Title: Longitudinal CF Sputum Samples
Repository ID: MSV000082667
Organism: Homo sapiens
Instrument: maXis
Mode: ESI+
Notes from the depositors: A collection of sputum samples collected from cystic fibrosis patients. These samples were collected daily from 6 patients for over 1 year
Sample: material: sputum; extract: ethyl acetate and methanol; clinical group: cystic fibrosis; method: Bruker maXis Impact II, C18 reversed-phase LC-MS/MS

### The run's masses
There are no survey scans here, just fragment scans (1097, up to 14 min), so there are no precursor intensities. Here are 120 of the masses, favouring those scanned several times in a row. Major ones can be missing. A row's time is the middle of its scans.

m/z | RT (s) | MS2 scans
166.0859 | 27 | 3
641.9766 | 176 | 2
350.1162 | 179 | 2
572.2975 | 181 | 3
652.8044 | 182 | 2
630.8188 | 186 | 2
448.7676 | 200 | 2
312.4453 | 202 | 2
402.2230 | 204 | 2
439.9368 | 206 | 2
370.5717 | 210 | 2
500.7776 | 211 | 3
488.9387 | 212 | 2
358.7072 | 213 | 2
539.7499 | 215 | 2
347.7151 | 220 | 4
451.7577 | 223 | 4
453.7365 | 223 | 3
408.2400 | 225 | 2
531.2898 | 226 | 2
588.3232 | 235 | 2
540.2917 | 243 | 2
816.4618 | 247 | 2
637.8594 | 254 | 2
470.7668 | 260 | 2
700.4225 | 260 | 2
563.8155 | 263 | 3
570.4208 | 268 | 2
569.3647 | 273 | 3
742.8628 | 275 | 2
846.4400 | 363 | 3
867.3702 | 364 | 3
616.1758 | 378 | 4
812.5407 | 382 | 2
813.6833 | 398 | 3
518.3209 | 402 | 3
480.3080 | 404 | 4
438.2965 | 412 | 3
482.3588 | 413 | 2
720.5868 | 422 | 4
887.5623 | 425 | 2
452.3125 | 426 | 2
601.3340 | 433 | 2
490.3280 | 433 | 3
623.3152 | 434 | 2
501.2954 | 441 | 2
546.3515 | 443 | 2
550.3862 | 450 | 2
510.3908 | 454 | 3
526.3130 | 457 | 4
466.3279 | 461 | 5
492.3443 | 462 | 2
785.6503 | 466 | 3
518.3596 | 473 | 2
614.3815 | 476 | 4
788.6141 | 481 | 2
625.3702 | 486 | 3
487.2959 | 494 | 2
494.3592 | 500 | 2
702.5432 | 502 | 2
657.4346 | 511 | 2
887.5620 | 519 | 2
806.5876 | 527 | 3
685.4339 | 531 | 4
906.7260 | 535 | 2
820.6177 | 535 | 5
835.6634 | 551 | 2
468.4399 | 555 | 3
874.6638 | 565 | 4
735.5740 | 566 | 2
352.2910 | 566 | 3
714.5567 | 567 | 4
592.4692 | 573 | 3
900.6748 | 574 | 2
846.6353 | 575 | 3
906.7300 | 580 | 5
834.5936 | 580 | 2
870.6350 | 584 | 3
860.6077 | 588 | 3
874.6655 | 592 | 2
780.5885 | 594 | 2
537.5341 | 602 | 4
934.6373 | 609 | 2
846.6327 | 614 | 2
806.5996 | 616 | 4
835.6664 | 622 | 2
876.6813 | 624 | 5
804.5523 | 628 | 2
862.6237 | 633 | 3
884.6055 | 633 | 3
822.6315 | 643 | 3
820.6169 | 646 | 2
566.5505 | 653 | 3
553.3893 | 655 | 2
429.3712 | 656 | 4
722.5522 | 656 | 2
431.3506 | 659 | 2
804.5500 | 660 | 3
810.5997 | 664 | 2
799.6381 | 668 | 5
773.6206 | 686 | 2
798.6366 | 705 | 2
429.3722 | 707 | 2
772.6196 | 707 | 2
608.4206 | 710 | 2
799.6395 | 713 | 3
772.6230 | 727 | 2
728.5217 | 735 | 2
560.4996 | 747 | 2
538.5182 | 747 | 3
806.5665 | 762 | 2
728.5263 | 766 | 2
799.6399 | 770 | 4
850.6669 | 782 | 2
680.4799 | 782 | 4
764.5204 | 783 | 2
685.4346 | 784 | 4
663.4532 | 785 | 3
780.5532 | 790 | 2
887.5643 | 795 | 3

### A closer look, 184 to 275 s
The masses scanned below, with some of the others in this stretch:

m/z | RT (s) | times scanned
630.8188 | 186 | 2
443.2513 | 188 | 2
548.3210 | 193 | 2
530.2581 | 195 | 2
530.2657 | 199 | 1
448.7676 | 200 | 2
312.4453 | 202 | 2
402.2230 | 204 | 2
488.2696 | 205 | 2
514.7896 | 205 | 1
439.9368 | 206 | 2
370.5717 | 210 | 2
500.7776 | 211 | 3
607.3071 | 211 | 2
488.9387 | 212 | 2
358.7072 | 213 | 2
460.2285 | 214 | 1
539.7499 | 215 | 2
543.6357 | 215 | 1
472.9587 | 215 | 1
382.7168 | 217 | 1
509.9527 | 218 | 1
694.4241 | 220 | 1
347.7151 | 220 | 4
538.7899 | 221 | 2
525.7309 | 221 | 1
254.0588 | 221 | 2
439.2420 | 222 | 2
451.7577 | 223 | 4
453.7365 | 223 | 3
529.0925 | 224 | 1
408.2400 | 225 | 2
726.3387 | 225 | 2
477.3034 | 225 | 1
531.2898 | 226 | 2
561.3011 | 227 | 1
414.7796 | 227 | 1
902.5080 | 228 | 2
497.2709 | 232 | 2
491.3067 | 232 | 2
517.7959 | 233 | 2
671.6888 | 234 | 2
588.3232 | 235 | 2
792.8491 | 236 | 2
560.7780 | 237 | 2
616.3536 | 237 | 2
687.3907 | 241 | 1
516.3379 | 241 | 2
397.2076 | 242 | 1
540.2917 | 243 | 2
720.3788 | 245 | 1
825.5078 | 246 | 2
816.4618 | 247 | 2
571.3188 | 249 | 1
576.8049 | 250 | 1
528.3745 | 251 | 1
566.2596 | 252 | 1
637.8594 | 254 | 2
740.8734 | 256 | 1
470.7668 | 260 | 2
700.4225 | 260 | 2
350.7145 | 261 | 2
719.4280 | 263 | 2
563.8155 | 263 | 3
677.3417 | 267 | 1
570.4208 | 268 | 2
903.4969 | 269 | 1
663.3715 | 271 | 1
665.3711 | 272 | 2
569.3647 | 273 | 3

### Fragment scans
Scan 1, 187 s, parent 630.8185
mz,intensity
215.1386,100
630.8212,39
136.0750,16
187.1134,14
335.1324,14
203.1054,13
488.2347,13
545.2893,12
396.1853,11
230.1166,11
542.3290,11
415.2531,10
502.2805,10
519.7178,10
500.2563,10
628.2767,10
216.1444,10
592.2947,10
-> Small ions: 136.0750 C8H10NO+. Possible markers: 136.0750 (tyrosine immonium).

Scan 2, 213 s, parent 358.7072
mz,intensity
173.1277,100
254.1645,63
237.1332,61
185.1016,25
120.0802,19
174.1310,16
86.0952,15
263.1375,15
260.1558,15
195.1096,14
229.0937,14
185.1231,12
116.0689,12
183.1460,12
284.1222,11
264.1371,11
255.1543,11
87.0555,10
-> Small ions: 120.0802 C8H10N+, 87.0555 C3H7N2O+. Possible markers: 120.0802 (phenylalanine immonium).

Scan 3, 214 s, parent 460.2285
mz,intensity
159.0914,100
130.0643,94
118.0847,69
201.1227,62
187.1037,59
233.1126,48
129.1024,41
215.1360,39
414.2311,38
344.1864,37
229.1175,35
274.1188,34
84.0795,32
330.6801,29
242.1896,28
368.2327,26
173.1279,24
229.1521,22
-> Small ions: 173.1279 C8H17N2O2+, 159.0914 C10H11N2+, 130.0643 C9H8N+, 129.1024 C6H13N2O+. Possible markers: 159.0914 (tryptophan immonium), 130.0643 (indole methylene).

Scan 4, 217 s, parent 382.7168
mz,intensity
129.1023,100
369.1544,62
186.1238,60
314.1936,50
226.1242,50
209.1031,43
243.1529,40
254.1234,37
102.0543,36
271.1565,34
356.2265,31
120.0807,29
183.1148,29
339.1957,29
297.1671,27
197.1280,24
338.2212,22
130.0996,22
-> Small ions: 129.1023 C6H13N2O+, 120.0807 C8H10N+, 102.0543 C4H8NO2+. Possible markers: 120.0807 (phenylalanine immonium).

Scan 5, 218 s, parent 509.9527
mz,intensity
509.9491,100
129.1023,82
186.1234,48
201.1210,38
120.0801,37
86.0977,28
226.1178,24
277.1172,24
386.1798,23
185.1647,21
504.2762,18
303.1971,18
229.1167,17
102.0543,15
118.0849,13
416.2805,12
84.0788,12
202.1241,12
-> Small ions: 129.1023 C6H13N2O+, 120.0801 C8H10N+, 102.0543 C4H8NO2+. Possible markers: 120.0801 (phenylalanine immonium).

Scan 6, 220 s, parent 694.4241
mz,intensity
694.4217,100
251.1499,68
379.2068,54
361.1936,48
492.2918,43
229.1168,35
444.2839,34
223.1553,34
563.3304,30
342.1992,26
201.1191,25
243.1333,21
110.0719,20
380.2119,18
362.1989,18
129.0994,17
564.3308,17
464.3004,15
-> C32H56N9O8+; most likely C32H55N9O8 as [M+H]+. No structure assigned. (p = 0.86).
Annotated peaks: 110.0719 C5H8N3+ | 223.1553 C11H19N4O+ | 229.1168 C8H15N5O3+• | 243.1333 C11H19N2O4+ | 251.1499 C12H19N4O2+ | 342.1992 C12H24N9O3+ | 444.2839 C25H38N3O4+ | 464.3004 C26H42NO6+ | 492.2918 C23H38N7O5+ | 694.4217 precursor

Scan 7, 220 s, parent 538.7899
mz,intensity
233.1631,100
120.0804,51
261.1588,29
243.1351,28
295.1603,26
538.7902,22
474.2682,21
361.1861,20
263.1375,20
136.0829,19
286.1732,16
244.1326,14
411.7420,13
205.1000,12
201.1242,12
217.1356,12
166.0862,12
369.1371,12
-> Small ions: 166.0862 C9H12NO2+, 120.0804 C8H10N+. Possible markers: 120.0804 (phenylalanine immonium).

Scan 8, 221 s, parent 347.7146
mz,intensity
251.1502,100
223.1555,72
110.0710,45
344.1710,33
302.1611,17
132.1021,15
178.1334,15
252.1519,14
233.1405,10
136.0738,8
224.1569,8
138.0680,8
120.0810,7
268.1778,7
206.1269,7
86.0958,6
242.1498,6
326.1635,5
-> Small ions: 132.1021 C6H14NO2+, 120.0810 C8H10N+, 110.0710 C5H8N3+, 86.0958 C5H12N+. Possible markers: 110.0710 (histidine immonium).

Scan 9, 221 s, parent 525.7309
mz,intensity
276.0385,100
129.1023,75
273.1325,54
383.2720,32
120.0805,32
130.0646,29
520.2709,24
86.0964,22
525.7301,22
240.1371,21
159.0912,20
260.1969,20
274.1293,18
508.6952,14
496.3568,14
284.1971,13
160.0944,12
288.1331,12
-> Small ions: 159.0912 C10H11N2+, 130.0646 C9H8N+, 129.1023 C6H13N2O+, 120.0805 C8H10N+, 86.0964 C5H12N+. Possible markers: 159.0912 (tryptophan immonium), 130.0646 (indole methylene), 120.0805 (phenylalanine immonium).

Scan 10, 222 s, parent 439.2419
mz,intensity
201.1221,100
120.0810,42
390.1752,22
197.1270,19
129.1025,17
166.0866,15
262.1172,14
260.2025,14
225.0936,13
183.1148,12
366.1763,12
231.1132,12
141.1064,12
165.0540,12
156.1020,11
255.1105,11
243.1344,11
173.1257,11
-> Ion formula probably C22H35N2O7+. A better scan would help confirm this. (p = 0.65).
Annotated peaks: 120.0810 C8H10N+ | 129.1025 C6H13N2O+ | 156.1020 C8H14NO2+ | 165.0540 C9H9O3+ | 166.0866 C9H12NO2+ | 201.1221 C9H17N2O3+ | 231.1132 C13H15N2O2+ | 243.1344 C11H19N2O4+ | 255.1105 C12H17NO5+•

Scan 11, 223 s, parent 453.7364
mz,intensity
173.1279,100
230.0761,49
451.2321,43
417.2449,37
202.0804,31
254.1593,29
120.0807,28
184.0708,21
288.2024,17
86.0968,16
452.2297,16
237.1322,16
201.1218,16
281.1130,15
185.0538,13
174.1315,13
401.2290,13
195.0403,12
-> Small ions: 173.1279 C8H17N2O2+, 120.0807 C8H10N+, 86.0968 C5H12N+. Possible markers: 120.0807 (phenylalanine immonium).

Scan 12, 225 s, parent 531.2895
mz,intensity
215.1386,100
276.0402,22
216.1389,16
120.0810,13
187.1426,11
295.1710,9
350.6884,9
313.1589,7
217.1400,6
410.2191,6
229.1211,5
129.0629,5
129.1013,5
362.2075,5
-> Ion formula probably C25H43N2O10+. (p = 0.59).
Annotated peaks: 120.0810 C8H10N+ | 129.1013 C6H13N2O+ | 215.1386 C10H19N2O3+ | 229.1211 C15H17O2+ | 313.1589 C11H25N2O8+

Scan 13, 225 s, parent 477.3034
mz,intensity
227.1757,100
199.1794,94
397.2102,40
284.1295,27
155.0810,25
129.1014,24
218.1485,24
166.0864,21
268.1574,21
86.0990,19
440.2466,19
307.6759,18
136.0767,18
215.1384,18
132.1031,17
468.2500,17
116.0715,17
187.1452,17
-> Small ions: 166.0864 C9H12NO2+, 155.0810 C7H11N2O2+.

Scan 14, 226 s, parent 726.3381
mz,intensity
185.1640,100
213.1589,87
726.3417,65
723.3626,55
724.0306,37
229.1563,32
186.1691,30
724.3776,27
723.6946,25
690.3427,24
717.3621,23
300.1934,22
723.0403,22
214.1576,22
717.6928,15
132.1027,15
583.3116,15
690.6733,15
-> No annotation.

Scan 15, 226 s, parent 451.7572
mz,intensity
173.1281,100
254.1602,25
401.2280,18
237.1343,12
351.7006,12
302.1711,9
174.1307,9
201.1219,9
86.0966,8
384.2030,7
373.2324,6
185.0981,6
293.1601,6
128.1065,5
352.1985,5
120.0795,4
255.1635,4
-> Small ions: 173.1281 C8H17N2O2+, 128.1065 C7H14NO+, 86.0966 C5H12N+.

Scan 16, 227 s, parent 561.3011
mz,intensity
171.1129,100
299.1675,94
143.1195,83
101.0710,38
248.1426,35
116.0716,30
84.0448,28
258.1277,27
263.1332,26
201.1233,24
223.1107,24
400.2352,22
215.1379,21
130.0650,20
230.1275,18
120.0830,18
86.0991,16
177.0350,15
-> Ion formula probably C27H41N6O7+. (p = 0.57).
Annotated peaks: 84.0448 C4H6NO+ | 101.0710 C4H9N2O+ | 130.0650 C9H8N+ | 171.1129 C8H15N2O2+ | 201.1233 C9H17N2O3+ | 215.1379 C10H19N2O3+ | 223.1107 C16H15O+ | 230.1275 C13H16N3O+ | 248.1426 C18H18N+ | 258.1277 C19H16N+ | 299.1675 C8H23N6O6+
Candidates for C27H40N6O7 [M+H]+, with the chance of each: CCC(C)C(NC(=O)CN)C(=O)NC(CCC(N)=O)C(=O)NC(Cc1ccccc1)C(=O)N1CCCC1C(=O)O (in silico), p=0.11 | not listed, p=0.89

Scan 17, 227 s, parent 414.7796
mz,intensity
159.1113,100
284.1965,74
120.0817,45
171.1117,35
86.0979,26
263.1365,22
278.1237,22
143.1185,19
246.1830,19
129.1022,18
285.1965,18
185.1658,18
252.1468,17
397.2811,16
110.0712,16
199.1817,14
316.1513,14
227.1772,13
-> Small ions: 129.1022 C6H13N2O+, 110.0712 C5H8N3+. Possible markers: 110.0712 (histidine immonium).

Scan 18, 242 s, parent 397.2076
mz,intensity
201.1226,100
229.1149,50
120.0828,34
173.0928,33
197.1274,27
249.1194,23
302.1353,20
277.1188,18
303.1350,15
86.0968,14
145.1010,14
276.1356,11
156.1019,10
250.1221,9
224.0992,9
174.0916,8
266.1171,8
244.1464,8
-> Ion formula probably C18H29N4O6+. A better scan would help confirm this. (p = 0.85).
Annotated peaks: 86.0968 C5H12N+ | 145.1010 C11H13+ | 156.1019 C8H14NO2+ | 174.0916 C11H12NO+ | 197.1274 C10H17N2O2+ | 201.1226 C9H17N2O3+ | 249.1194 C8H17N4O5+ | 266.1171 C17H16NO2+

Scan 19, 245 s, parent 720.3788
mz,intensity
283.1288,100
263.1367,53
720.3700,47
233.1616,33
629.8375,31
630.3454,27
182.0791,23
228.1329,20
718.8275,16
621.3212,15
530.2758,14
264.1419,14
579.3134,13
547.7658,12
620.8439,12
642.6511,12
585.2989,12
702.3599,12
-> Ion formula probably C35H54N5O11+. Another ion of the same compound would help confirm this. (p = 0.54).
Annotated peaks: 228.1329 C10H18N3O3+ | 283.1288 C13H19N2O5+ | 530.2758 C32H38N2O5+• | 630.3454 C29H50N4O11+•

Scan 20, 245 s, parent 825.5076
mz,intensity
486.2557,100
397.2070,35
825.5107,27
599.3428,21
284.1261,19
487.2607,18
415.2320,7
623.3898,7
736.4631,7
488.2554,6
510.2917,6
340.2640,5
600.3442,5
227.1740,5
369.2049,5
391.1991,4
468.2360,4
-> Ion formula probably C39H69N8O11+. (p = 0.76).
Annotated peaks: 284.1261 C15H16N4O2+• | 369.2049 C23H29O4+ | 391.1991 C20H23N8O+ | 486.2557 C21H36N5O8+ | 488.2554 C17H38N5O11+ | 599.3428 C31H51O11+ | 623.3898 C33H55N2O9+ | 825.5107 precursor

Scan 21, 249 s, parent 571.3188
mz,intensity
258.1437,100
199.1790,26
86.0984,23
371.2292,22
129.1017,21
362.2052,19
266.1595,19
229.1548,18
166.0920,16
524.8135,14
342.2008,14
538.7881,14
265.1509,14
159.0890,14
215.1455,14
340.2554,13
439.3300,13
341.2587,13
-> Small ions: 129.1017 C6H13N2O+.

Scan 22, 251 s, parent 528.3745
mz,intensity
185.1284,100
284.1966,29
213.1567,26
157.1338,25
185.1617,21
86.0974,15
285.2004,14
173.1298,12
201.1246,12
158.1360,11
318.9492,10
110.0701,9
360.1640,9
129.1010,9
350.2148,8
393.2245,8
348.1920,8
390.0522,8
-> Ion formula probably C26H50N5O6+. (p = 0.59).
Annotated peaks: 110.0701 C5H8N3+ | 157.1338 C8H17N2O+ | 185.1284 C9H17N2O2+ | 284.1966 C14H26N3O3+
Candidates for C26H49N5O6 [M+H]+, with the chance of each: CC(C)CC(N)C(=O)NC(C(=O)NC(C)C(=O)NC(CC(C)C)C(=O)NC(CC(C)C)C(=O)O)C(C)C, p=0.15 | CCC(C)C(N)C(=O)NC(C(=O)NC(C)C(=O)NC(CC(C)C)C(=O)NC(C(=O)O)C(C)CC)C(C)C (in silico), p=0.03 | not listed, p=0.82

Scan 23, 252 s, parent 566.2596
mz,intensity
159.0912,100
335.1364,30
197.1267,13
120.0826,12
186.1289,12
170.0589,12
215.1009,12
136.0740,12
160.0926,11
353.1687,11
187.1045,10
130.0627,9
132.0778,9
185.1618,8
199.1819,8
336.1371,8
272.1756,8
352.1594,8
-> C29H36N5O7+; most likely C29H35N5O7 as [M+H]+. No structure assigned. (p = 0.81).
Annotated peaks: 136.0740 C6H8N4+• | 159.0912 C10H11N2+ | 170.0589 C11H8NO+ | 197.1267 C8H15N5O+• | 215.1009 C7H13N5O3+• | 272.1756 C16H22N3O+ | 353.1687 C15H23N5O5+•

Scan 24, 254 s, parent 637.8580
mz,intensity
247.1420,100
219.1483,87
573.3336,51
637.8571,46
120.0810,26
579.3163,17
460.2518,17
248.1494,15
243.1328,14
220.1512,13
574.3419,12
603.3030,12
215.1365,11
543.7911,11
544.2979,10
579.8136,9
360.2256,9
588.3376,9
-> Small ions: 120.0810 C8H10N+. Possible markers: 120.0810 (phenylalanine immonium).

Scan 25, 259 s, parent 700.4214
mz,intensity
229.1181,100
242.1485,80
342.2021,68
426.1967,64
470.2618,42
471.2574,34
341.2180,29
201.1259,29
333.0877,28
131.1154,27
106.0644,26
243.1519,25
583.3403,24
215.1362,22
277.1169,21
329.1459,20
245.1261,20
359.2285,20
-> Ion formula C32H58N7O10+; adduct and structure open. A better scan would help confirm this. (p = 0.94).
Annotated peaks: 106.0644 C7H8N+ | 201.1259 C12H15N3+• | 229.1181 C10H17N2O4+ | 277.1169 C14H17N2O4+ | 341.2180 C16H29N4O4+ | 359.2285 C16H31N4O5+ | 426.1967 C18H28N5O7+ | 470.2618 C23H38N2O8+• | 471.2574 C24H39O9+

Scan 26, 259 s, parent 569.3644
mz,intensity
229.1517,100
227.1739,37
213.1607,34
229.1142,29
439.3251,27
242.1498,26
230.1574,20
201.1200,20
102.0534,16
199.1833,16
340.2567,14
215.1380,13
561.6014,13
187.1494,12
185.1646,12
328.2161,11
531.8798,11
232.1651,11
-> Ion formula probably C27H49N6O7+.

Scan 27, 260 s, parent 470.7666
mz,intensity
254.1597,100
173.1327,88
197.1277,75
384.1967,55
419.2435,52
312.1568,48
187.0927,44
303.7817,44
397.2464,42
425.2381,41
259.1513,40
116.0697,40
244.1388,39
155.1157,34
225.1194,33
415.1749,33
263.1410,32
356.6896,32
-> Small ions: 173.1327 C13H17+.

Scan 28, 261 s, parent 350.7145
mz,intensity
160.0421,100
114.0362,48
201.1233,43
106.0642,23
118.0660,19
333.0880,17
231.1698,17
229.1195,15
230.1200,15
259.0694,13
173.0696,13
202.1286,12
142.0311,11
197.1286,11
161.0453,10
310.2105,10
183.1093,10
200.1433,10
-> No annotation.

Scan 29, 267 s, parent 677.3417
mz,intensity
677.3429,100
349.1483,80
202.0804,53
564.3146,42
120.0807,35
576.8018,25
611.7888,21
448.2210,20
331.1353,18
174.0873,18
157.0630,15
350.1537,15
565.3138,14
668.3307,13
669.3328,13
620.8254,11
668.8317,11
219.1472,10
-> Small ions: 174.0873 C6H12N3O3+, 120.0807 C8H10N+. Possible markers: 120.0807 (phenylalanine immonium).

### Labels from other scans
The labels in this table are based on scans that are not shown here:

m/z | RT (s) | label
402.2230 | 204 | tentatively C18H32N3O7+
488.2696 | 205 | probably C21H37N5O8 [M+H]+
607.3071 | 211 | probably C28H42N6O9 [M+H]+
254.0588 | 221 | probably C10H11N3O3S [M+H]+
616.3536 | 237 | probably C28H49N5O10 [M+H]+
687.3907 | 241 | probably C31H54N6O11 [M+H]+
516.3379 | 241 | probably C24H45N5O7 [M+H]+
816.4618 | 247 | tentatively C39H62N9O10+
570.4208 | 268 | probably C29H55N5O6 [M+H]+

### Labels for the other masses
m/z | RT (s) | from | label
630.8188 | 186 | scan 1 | unknown
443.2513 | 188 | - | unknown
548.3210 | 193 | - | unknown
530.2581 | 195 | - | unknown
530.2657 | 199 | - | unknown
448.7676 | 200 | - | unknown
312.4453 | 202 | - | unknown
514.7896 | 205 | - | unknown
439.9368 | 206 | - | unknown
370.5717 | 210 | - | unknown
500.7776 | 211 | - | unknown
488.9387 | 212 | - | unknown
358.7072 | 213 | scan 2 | unknown
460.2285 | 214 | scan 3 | unknown
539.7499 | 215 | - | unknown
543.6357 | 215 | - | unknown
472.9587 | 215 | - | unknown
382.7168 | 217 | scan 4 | unknown
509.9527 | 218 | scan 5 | unknown
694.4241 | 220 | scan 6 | probably C32H55N9O8 [M+H]+
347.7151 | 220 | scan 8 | unknown
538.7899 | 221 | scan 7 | unknown
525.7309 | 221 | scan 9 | unknown
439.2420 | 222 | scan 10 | tentatively C22H35N2O7+
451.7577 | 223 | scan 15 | unknown
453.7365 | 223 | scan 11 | unknown
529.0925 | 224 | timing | probably [2M+Na]+ of the molecule that gives 254.0588 (C10H11N3O3S)
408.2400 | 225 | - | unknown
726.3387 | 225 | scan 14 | unknown
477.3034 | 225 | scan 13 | unknown
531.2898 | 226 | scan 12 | tentatively C25H43N2O10+
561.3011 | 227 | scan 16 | tentatively C27H41N6O7+
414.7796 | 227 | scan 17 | unknown
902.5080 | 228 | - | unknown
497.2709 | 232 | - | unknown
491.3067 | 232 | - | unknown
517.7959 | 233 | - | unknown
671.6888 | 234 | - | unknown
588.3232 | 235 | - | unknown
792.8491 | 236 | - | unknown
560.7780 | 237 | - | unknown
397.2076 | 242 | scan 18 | tentatively C18H29N4O6+
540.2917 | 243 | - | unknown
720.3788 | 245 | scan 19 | tentatively C35H54N5O11+
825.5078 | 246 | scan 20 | tentatively C39H69N8O11+
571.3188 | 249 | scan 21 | unknown
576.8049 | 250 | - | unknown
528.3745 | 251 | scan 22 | tentatively C26H50N5O6+
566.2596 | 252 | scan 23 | probably C29H35N5O7 [M+H]+
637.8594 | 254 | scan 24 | unknown
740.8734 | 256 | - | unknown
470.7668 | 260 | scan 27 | unknown
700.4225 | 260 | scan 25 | probably C32H58N7O10+
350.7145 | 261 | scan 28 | unknown
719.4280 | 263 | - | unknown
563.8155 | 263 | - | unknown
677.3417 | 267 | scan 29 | unknown
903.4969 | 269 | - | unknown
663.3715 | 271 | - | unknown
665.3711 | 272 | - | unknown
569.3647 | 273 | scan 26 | tentatively C27H49N6O7+

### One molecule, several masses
- At 221 s, 2 masses probably come from one molecule, C10H11N3O3S: 254.0588 [M+H]+ and 529.0925 [2M+Na]+.